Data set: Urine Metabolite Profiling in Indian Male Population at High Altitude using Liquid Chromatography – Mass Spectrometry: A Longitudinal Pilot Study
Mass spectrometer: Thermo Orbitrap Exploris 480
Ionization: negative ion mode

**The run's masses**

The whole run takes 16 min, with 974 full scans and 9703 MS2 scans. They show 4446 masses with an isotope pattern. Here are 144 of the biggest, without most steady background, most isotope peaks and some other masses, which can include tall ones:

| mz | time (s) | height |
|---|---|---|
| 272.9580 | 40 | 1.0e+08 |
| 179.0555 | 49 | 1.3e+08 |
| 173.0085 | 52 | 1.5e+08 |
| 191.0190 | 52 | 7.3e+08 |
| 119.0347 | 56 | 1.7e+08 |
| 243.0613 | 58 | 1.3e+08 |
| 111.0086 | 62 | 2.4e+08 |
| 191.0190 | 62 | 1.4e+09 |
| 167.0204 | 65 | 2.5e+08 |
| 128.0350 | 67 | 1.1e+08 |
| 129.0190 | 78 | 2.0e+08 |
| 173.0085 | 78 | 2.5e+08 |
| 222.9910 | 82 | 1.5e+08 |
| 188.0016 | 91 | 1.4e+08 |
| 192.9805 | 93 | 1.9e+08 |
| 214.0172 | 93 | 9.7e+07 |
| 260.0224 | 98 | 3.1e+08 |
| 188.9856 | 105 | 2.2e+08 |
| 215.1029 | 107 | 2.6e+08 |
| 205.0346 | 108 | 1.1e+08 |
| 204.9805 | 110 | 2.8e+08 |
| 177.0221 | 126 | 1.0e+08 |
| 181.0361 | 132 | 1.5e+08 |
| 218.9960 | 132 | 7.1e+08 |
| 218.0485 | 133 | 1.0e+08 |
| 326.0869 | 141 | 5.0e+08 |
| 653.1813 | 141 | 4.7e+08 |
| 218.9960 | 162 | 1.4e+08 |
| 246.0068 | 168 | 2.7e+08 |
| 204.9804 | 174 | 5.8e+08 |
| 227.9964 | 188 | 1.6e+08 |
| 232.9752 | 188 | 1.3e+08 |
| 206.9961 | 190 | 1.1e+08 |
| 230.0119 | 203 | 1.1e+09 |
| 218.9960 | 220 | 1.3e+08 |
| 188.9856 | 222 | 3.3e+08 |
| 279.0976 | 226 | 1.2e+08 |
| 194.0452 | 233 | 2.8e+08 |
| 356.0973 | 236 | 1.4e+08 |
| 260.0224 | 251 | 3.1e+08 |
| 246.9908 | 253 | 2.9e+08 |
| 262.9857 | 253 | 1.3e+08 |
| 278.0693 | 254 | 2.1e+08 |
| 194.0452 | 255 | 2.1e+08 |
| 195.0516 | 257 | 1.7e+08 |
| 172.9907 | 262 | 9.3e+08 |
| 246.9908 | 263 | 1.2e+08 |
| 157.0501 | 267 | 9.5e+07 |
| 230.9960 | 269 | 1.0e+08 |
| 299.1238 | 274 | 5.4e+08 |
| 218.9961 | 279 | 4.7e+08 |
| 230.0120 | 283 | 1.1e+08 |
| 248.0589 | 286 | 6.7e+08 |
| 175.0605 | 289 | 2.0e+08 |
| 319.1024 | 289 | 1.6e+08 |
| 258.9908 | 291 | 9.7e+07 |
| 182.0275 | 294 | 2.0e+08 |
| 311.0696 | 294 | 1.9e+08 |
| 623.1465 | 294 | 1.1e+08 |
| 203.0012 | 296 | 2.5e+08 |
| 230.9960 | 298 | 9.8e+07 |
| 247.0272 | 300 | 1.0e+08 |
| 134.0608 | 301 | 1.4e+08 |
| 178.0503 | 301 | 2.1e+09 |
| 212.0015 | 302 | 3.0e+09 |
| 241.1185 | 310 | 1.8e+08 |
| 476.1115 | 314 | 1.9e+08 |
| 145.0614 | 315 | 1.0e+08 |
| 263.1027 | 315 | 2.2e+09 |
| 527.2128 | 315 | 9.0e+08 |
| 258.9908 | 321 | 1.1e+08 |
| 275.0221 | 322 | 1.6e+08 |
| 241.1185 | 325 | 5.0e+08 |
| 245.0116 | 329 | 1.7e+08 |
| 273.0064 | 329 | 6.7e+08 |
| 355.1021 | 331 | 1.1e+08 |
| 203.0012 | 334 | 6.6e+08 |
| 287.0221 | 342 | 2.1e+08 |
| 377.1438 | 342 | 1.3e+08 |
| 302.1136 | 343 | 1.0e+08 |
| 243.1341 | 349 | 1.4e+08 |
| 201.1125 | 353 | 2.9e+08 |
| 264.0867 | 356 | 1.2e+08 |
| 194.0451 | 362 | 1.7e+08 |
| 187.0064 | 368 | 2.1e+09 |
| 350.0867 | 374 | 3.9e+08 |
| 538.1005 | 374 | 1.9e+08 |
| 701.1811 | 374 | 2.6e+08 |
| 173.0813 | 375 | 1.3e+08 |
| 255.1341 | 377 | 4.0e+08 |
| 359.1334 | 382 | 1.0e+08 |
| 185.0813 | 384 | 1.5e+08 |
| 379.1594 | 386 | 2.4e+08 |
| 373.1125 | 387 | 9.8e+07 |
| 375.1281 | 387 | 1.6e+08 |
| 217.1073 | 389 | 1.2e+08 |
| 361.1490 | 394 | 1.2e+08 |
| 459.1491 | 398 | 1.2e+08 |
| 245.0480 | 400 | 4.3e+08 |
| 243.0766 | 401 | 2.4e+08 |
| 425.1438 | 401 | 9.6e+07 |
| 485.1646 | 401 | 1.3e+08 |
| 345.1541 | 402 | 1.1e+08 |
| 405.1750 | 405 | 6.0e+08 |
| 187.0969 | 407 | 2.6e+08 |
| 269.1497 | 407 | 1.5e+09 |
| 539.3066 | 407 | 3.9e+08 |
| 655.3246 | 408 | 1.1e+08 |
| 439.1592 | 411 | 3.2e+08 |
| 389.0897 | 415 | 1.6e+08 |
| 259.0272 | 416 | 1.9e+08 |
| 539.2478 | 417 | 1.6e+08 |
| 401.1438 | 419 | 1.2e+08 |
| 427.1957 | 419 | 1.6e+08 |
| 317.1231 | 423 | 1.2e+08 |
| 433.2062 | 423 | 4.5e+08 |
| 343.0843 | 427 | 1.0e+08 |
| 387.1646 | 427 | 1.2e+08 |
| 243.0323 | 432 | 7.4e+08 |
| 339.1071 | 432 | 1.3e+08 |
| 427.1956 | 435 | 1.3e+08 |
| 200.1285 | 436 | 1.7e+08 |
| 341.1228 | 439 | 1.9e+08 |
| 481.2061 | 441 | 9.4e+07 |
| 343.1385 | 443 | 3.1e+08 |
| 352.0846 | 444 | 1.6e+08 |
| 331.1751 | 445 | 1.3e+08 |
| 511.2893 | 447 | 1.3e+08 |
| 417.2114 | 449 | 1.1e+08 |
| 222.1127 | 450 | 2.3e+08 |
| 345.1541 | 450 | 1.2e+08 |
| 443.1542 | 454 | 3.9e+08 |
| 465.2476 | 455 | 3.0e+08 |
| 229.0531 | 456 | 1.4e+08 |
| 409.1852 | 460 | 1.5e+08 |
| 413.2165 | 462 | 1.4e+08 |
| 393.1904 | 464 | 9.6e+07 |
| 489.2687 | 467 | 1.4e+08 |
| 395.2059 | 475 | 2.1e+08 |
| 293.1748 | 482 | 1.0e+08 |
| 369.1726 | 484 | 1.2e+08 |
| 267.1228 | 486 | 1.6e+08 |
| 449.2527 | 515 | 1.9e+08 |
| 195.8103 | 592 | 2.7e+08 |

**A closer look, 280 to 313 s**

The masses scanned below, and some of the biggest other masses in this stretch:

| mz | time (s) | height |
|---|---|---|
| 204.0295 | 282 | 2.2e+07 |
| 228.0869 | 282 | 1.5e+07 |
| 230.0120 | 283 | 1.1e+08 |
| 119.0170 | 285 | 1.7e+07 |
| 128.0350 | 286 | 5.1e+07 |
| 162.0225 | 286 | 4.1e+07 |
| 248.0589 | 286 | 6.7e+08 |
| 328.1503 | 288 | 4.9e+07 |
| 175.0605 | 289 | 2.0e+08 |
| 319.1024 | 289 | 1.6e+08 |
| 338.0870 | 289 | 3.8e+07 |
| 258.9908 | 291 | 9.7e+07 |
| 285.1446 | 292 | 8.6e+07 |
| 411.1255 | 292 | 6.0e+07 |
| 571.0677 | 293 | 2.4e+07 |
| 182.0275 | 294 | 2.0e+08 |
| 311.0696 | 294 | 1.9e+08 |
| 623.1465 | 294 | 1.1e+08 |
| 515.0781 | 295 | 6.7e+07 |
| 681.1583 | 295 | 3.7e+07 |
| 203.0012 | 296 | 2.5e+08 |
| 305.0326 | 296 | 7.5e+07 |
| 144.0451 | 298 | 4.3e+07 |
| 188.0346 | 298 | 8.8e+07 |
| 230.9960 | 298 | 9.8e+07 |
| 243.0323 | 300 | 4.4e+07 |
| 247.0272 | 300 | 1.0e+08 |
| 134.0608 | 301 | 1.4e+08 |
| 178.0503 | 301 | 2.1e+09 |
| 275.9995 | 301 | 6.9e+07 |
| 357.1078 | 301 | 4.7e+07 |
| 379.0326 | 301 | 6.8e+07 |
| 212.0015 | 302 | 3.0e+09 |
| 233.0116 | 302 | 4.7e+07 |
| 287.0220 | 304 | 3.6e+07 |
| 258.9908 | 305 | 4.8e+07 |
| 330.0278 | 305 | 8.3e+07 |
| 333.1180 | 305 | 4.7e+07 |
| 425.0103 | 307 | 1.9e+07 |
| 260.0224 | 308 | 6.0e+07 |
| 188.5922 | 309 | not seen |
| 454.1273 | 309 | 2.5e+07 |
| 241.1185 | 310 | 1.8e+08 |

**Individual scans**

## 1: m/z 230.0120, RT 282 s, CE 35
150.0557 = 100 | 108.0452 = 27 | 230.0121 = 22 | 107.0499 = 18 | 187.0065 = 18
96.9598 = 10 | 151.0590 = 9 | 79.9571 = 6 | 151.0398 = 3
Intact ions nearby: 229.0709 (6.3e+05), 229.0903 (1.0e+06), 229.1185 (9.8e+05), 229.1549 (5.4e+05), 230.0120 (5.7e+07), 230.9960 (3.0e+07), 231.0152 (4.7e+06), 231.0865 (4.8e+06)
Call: Likely formula C8H9NO5S ([M-H]-, ion C8H8NO5S-).
Ranked candidates for C8H9NO5S [M-H]-: (3-acetamidophenyl) hydrogen sulfate, CC(=O)Nc1cccc(OS(=O)(=O)O)c1 (0.10); Captan SO3, O=C1N=C(OS(=O)(=O)O)C2CC=CCC12 (0.06); NC(=O)Cc1cccc(OS(=O)(=O)O)c1 (in silico) (0.05); none of these (0.79)
Assigned peaks: 96.9598 = HO4S-; 107.0499 = C7H7O-; 108.0452 = C6H6NO-; 150.0557 = C8H8NO2- (loss of SO3); 187.0065 = C7H7O4S- (loss of HNCO); 230.0121 = C8H8NO5S- (precursor)

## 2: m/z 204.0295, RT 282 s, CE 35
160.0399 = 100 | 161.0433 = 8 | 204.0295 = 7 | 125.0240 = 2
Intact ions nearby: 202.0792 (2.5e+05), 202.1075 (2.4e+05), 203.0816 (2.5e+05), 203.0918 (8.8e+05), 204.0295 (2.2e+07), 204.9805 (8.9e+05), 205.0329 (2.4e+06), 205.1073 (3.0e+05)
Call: Likely formula C10H7NO4 ([M-H]-, ion C10H6NO4-). Class: Quinolines and derivatives.
Ranked candidates for C10H7NO4 [M-H]-: xanthurenic acid, O=C(O)c1cc(O)c2cccc(O)c2n1 (0.30); O=C(O)c1cc(=O)[nH]c2c(O)cccc12 (0.04); none of these (0.66)
Assigned peaks: 160.0399 = C9H6NO2- (loss of CO2); 204.0295 = C10H6NO4- (precursor)

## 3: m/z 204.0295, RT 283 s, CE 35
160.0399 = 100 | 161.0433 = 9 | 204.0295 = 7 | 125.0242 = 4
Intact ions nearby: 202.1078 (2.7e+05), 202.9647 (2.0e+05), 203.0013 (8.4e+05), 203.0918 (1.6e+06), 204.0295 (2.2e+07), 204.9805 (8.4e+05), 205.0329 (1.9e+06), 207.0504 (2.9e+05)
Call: Likely formula C10H7NO4 ([M-H]-, ion C10H6NO4-). Class: Quinolines and derivatives.
Ranked candidates for C10H7NO4 [M-H]-: xanthurenic acid, O=C(O)c1cc(O)c2cccc(O)c2n1 (0.30); O=C(O)c1cc(=O)[nH]c2c(O)cccc12 (0.04); none of these (0.66)
Assigned peaks: 160.0399 = C9H6NO2- (loss of CO2); 204.0295 = C10H6NO4- (precursor)

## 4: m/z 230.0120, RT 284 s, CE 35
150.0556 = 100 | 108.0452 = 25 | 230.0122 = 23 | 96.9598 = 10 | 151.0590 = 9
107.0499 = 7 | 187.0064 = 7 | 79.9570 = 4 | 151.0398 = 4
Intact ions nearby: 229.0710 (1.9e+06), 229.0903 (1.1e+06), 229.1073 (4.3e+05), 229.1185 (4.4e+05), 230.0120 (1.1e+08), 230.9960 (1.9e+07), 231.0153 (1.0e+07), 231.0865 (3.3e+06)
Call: Likely formula C8H9NO5S ([M-H]-, ion C8H8NO5S-).
Ranked candidates for C8H9NO5S [M-H]-: (3-acetamidophenyl) hydrogen sulfate, CC(=O)Nc1cccc(OS(=O)(=O)O)c1 (0.10); Captan SO3, O=C1N=C(OS(=O)(=O)O)C2CC=CCC12 (0.06); NC(=O)Cc1cccc(OS(=O)(=O)O)c1 (in silico) (0.05); none of these (0.79)
Assigned peaks: 96.9598 = HO4S-; 107.0499 = C7H7O-; 108.0452 = C6H6NO-; 150.0556 = C8H8NO2- (loss of SO3); 187.0064 = C7H7O4S- (loss of HNCO); 230.0122 = C8H8NO5S- (precursor)

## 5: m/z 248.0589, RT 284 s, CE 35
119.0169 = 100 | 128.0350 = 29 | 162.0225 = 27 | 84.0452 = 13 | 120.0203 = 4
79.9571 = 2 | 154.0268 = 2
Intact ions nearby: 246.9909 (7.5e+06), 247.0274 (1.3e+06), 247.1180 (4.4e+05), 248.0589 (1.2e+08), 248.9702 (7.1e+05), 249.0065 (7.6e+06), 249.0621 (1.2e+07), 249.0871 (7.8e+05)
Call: Ion formula C9H14NO5S-; adduct and structure open. Class: Carboxylic acids and derivatives.
Assigned peaks: 84.0452 = C4H6NO-; 119.0169 = C4H7O2S-; 128.0350 = C5H6NO3-; 162.0225 = C5H8NO3S- (loss of C4H6O2)

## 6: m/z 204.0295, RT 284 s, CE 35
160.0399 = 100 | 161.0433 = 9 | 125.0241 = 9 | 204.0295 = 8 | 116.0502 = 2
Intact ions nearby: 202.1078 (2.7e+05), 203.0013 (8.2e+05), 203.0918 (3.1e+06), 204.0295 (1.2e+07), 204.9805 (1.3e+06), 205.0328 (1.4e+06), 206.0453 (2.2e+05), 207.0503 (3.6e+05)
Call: Likely formula C10H7NO4 ([M-H]-, ion C10H6NO4-). Class: Quinolines and derivatives.
Ranked candidates for C10H7NO4 [M-H]-: xanthurenic acid, O=C(O)c1cc(O)c2cccc(O)c2n1 (0.30); O=C(O)c1cc(=O)[nH]c2c(O)cccc12 (0.04); none of these (0.66)
Assigned peaks: 160.0399 = C9H6NO2- (loss of CO2); 204.0295 = C10H6NO4- (precursor)

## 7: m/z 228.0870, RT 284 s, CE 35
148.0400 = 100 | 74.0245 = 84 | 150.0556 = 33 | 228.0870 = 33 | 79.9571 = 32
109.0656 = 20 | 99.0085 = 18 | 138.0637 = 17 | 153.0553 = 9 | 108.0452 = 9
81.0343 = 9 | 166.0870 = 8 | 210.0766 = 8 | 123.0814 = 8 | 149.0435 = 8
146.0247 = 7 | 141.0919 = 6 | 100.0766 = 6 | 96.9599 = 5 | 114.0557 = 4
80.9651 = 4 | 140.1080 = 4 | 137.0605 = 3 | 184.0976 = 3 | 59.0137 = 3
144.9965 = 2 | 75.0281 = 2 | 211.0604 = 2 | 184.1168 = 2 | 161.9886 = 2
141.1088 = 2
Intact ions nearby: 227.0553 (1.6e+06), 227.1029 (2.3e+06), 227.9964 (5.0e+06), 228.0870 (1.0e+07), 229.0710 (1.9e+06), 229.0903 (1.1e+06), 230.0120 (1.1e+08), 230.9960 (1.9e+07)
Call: Ion formula C10H14NO5-; adduct and structure open. Class: Carboxylic acids and derivatives.
Assigned peaks: 74.0245 = C2H4NO2-; 81.0343 = C5H5O-; 99.0085 = C4H3O3-; 100.0766 = C5H10NO-; 108.0452 = C6H6NO-; 109.0656 = C7H9O-; 114.0557 = C5H8NO2-; 123.0814 = C8H11O-; 140.1080 = C8H14NO- (loss of C2O4); 141.0919 = C8H13O2- (loss of C2HNO3); 148.0400 = C8H6NO2-; 150.0556 = C8H8NO2- (loss of C2H6O3); 153.0553 = C8H9O3- (loss of C2H5NO2); 166.0870 = C9H12NO2- (loss of CH2O3); 210.0766 = C10H12NO4- (loss of H2O); 228.0870 = C10H14NO5- (precursor)

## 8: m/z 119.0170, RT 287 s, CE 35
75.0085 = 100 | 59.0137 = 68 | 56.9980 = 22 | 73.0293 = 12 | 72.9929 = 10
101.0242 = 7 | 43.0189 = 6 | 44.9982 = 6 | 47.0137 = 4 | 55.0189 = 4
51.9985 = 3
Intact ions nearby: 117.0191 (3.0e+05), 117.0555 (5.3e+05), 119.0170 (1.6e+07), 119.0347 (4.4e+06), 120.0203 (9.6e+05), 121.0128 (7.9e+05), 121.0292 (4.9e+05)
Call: Elutes with scan 5, whose fragments include this mass, so it may be a piece formed before the scan. From this scan alone: Small ions: 73.0293 C3H5O2-, 59.0137 C2H3O2-, 56.9980 C2HO2-, 43.0189 C2H3O-.

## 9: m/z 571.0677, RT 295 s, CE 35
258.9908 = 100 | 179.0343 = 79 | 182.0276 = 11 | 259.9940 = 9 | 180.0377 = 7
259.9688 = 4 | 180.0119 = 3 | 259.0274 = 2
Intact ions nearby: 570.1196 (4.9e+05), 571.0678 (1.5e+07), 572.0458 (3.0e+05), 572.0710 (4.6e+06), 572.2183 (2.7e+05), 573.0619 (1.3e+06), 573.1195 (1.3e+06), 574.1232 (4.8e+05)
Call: Tentative formulas, best first: C22H23N2O12S2-, score 0.09.

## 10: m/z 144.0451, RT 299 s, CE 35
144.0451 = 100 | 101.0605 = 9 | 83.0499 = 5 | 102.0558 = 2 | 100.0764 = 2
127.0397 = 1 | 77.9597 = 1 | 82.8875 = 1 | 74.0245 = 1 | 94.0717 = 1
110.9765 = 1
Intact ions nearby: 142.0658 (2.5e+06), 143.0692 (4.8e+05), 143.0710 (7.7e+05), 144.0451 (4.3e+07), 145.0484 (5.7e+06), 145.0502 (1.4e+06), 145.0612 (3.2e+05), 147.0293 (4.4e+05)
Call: Ion formula probably C9H6NO-.

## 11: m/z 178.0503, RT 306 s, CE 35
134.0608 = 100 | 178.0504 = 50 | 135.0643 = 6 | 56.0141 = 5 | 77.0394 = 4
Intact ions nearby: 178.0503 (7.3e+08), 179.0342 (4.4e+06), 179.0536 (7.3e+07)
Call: Ion formula C9H8NO3-; adduct and structure open.
Assigned peaks: 56.0141 = C2H2NO-; 134.0608 = C8H8NO- (loss of CO2); 178.0504 = C9H8NO3- (precursor)

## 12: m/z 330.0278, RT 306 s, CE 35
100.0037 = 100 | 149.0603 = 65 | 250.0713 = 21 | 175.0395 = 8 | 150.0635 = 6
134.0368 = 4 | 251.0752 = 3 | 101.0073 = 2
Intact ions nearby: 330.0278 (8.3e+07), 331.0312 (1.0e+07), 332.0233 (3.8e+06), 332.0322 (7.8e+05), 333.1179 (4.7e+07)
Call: Likely formula C12H13NO8S ([M-H]-, ion C12H12NO8S-). Class: Carboxylic acids and derivatives.
Ranked candidates for C12H13NO8S [M-H]-: COc1cc(C=CC(=O)NCC(=O)O)ccc1OS(=O)(=O)O (in silico) (0.11); none of these (0.89)
Assigned peaks: 100.0037 = C3H2NO3-; 149.0603 = C9H9O2-; 175.0395 = C10H7O3-; 250.0713 = C12H12NO5- (loss of SO3)

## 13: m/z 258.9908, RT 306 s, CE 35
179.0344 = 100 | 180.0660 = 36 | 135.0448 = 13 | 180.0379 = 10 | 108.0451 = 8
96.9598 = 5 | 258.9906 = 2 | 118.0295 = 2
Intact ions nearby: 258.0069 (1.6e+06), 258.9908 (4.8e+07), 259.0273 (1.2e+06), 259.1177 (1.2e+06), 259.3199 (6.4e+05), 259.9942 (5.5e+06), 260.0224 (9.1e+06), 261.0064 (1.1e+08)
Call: Likely formula C9H8O7S ([M-H]-, ion C9H7O7S-). Class: Cinnamic acids and derivatives.
Ranked candidates for C9H8O7S [M-H]-: Caffeic acid 4-O-sulfate, O=C(O)C=Cc1ccc(OS(=O)(=O)O)c(O)c1 (0.09); caffeic acid 3-sulfate, O=C(O)C=Cc1ccc(O)c(OS(=O)(=O)O)c1 (0.07); none of these (0.84)
Assigned peaks: 96.9598 = HO4S-; 135.0448 = C8H7O2-; 179.0344 = C9H7O4- (loss of SO3); 258.9906 = C9H7O7S- (precursor)

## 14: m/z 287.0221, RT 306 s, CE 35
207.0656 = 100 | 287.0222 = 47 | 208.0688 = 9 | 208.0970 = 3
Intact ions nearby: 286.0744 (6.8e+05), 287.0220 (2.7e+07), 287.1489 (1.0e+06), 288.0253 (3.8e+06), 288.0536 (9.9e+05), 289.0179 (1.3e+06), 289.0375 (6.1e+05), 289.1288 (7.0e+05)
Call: Likely formula C11H12O7S ([M-H]-, ion C11H11O7S-).
Ranked candidates for C11H12O7S [M-H]-: O=C1CCC(Cc2ccc(OS(=O)(=O)O)c(O)c2)O1 (0.11); O=C1CCC(Cc2ccc(O)c(OS(=O)(=O)O)c2)O1 (0.11); none of these (0.78)
Assigned peaks: 207.0656 = C11H11O4- (loss of SO3); 287.0222 = C11H11O7S- (precursor)

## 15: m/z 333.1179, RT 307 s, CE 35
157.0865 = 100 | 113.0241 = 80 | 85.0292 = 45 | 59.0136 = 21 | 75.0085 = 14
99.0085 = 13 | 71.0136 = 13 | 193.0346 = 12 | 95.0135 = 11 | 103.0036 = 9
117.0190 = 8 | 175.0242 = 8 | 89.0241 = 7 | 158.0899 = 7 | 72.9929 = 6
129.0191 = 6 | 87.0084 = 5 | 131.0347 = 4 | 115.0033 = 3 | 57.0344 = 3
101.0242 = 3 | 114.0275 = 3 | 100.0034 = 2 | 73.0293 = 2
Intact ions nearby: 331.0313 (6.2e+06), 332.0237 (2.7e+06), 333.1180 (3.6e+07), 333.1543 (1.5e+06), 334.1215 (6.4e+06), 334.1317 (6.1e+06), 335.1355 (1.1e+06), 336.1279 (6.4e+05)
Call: Likely formula C14H22O9 ([M-H]-, ion C14H21O9-). Class: Organooxygen compounds.
Assigned peaks: 59.0136 = C2H3O2-; 71.0136 = C3H3O2-; 72.9929 = C2HO3-; 75.0085 = C2H3O3-; 85.0292 = C4H5O2-; 87.0084 = C3H3O3-; 89.0241 = C3H5O3-; 95.0135 = C5H3O2-; 99.0085 = C4H3O3-; 103.0036 = C3H3O4-; 113.0241 = C5H5O3-; 117.0190 = C4H5O4-; 129.0191 = C5H5O4-; 131.0347 = C5H7O4-; 157.0865 = C8H13O3-; 175.0242 = C6H7O6-; 193.0346 = C6H9O7-

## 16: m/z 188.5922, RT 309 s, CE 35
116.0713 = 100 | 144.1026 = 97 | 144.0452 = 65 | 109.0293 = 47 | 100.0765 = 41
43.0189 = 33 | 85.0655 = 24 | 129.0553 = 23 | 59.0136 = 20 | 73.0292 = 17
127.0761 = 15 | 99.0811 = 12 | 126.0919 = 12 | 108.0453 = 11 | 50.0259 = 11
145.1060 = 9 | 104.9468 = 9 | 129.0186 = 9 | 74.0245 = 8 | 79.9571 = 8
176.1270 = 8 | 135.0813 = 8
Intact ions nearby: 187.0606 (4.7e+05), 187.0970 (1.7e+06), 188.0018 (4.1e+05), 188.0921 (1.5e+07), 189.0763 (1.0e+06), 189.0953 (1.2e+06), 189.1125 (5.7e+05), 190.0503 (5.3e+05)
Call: Unassigned.

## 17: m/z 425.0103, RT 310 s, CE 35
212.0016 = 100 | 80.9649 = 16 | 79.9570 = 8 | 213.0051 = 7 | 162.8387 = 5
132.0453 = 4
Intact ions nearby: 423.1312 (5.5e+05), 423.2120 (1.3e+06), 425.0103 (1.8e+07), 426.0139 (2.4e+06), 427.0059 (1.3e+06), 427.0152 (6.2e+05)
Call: Ion formula C16H13N2O8S2-; adduct and structure open. Class: Organic sulfuric acids and derivatives.
Assigned peaks: 80.9649 = HO3S-; 212.0016 = C8H6NO4S-

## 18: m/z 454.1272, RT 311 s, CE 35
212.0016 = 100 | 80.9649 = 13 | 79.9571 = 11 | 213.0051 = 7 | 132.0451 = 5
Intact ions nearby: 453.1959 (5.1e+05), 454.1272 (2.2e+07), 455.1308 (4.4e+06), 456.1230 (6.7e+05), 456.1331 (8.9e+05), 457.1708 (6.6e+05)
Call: Ion formula probably C19H24N3O8S-.
Assigned peaks: 80.9649 = HO3S-; 132.0451 = C8H6NO-; 212.0016 = C8H6NO4S-

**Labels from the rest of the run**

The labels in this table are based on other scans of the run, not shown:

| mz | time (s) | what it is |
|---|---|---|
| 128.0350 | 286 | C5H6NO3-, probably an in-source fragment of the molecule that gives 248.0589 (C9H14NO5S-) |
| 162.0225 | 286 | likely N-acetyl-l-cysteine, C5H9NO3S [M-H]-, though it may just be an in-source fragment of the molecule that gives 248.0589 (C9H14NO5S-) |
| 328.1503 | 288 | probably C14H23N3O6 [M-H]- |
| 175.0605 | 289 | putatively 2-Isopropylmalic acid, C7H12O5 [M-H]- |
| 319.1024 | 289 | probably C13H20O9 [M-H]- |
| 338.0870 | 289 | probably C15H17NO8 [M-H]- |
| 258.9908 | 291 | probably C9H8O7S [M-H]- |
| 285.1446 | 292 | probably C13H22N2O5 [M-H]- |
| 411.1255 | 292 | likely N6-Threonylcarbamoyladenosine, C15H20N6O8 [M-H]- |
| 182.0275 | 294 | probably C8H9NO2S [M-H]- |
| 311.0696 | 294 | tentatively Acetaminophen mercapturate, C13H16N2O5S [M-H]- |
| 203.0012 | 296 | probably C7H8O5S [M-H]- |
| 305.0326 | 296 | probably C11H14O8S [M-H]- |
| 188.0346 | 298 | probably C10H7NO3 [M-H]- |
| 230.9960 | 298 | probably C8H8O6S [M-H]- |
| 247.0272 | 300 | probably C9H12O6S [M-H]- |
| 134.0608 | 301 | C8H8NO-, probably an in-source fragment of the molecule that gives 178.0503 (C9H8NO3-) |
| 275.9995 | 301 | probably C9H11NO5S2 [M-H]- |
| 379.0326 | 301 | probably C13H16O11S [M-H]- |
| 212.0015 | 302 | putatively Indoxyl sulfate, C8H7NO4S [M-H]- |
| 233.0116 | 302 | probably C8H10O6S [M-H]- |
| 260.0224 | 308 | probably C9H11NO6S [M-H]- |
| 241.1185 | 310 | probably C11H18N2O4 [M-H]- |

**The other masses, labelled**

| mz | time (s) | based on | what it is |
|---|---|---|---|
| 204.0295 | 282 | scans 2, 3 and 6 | probably C10H7NO4 [M-H]- |
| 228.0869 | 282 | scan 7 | C10H14NO5- |
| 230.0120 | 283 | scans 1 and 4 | probably C8H9NO5S [M-H]- |
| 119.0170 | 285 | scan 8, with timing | probably an in-source fragment of the molecule that gives 248.0589 (C9H14NO5S-) |
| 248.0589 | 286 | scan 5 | C9H14NO5S- |
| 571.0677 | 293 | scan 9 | unassigned |
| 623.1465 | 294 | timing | probably [2M-H]- of the molecule that gives 311.0696 (tentatively Acetaminophen mercapturate) |
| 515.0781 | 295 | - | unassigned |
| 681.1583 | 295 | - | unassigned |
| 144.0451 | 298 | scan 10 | tentatively C9H6NO- |
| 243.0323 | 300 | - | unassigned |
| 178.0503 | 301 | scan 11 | C9H8NO3- |
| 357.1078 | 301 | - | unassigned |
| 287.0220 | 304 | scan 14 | probably C11H12O7S [M-H]- |
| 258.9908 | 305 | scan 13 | probably C9H8O7S [M-H]- |
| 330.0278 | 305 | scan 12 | probably C12H13NO8S [M-H]- |
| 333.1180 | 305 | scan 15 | probably C14H22O9 [M-H]- |
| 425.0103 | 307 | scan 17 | C16H13N2O8S2- |
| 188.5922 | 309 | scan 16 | unassigned |
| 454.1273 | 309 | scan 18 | tentatively C19H24N3O8S- |

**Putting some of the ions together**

- At 294 s, 2 masses probably come from one molecule, tentatively Acetaminophen mercapturate (C13H16N2O5S): 311.0696 [M-H]- and 623.1465 [2M-H]-.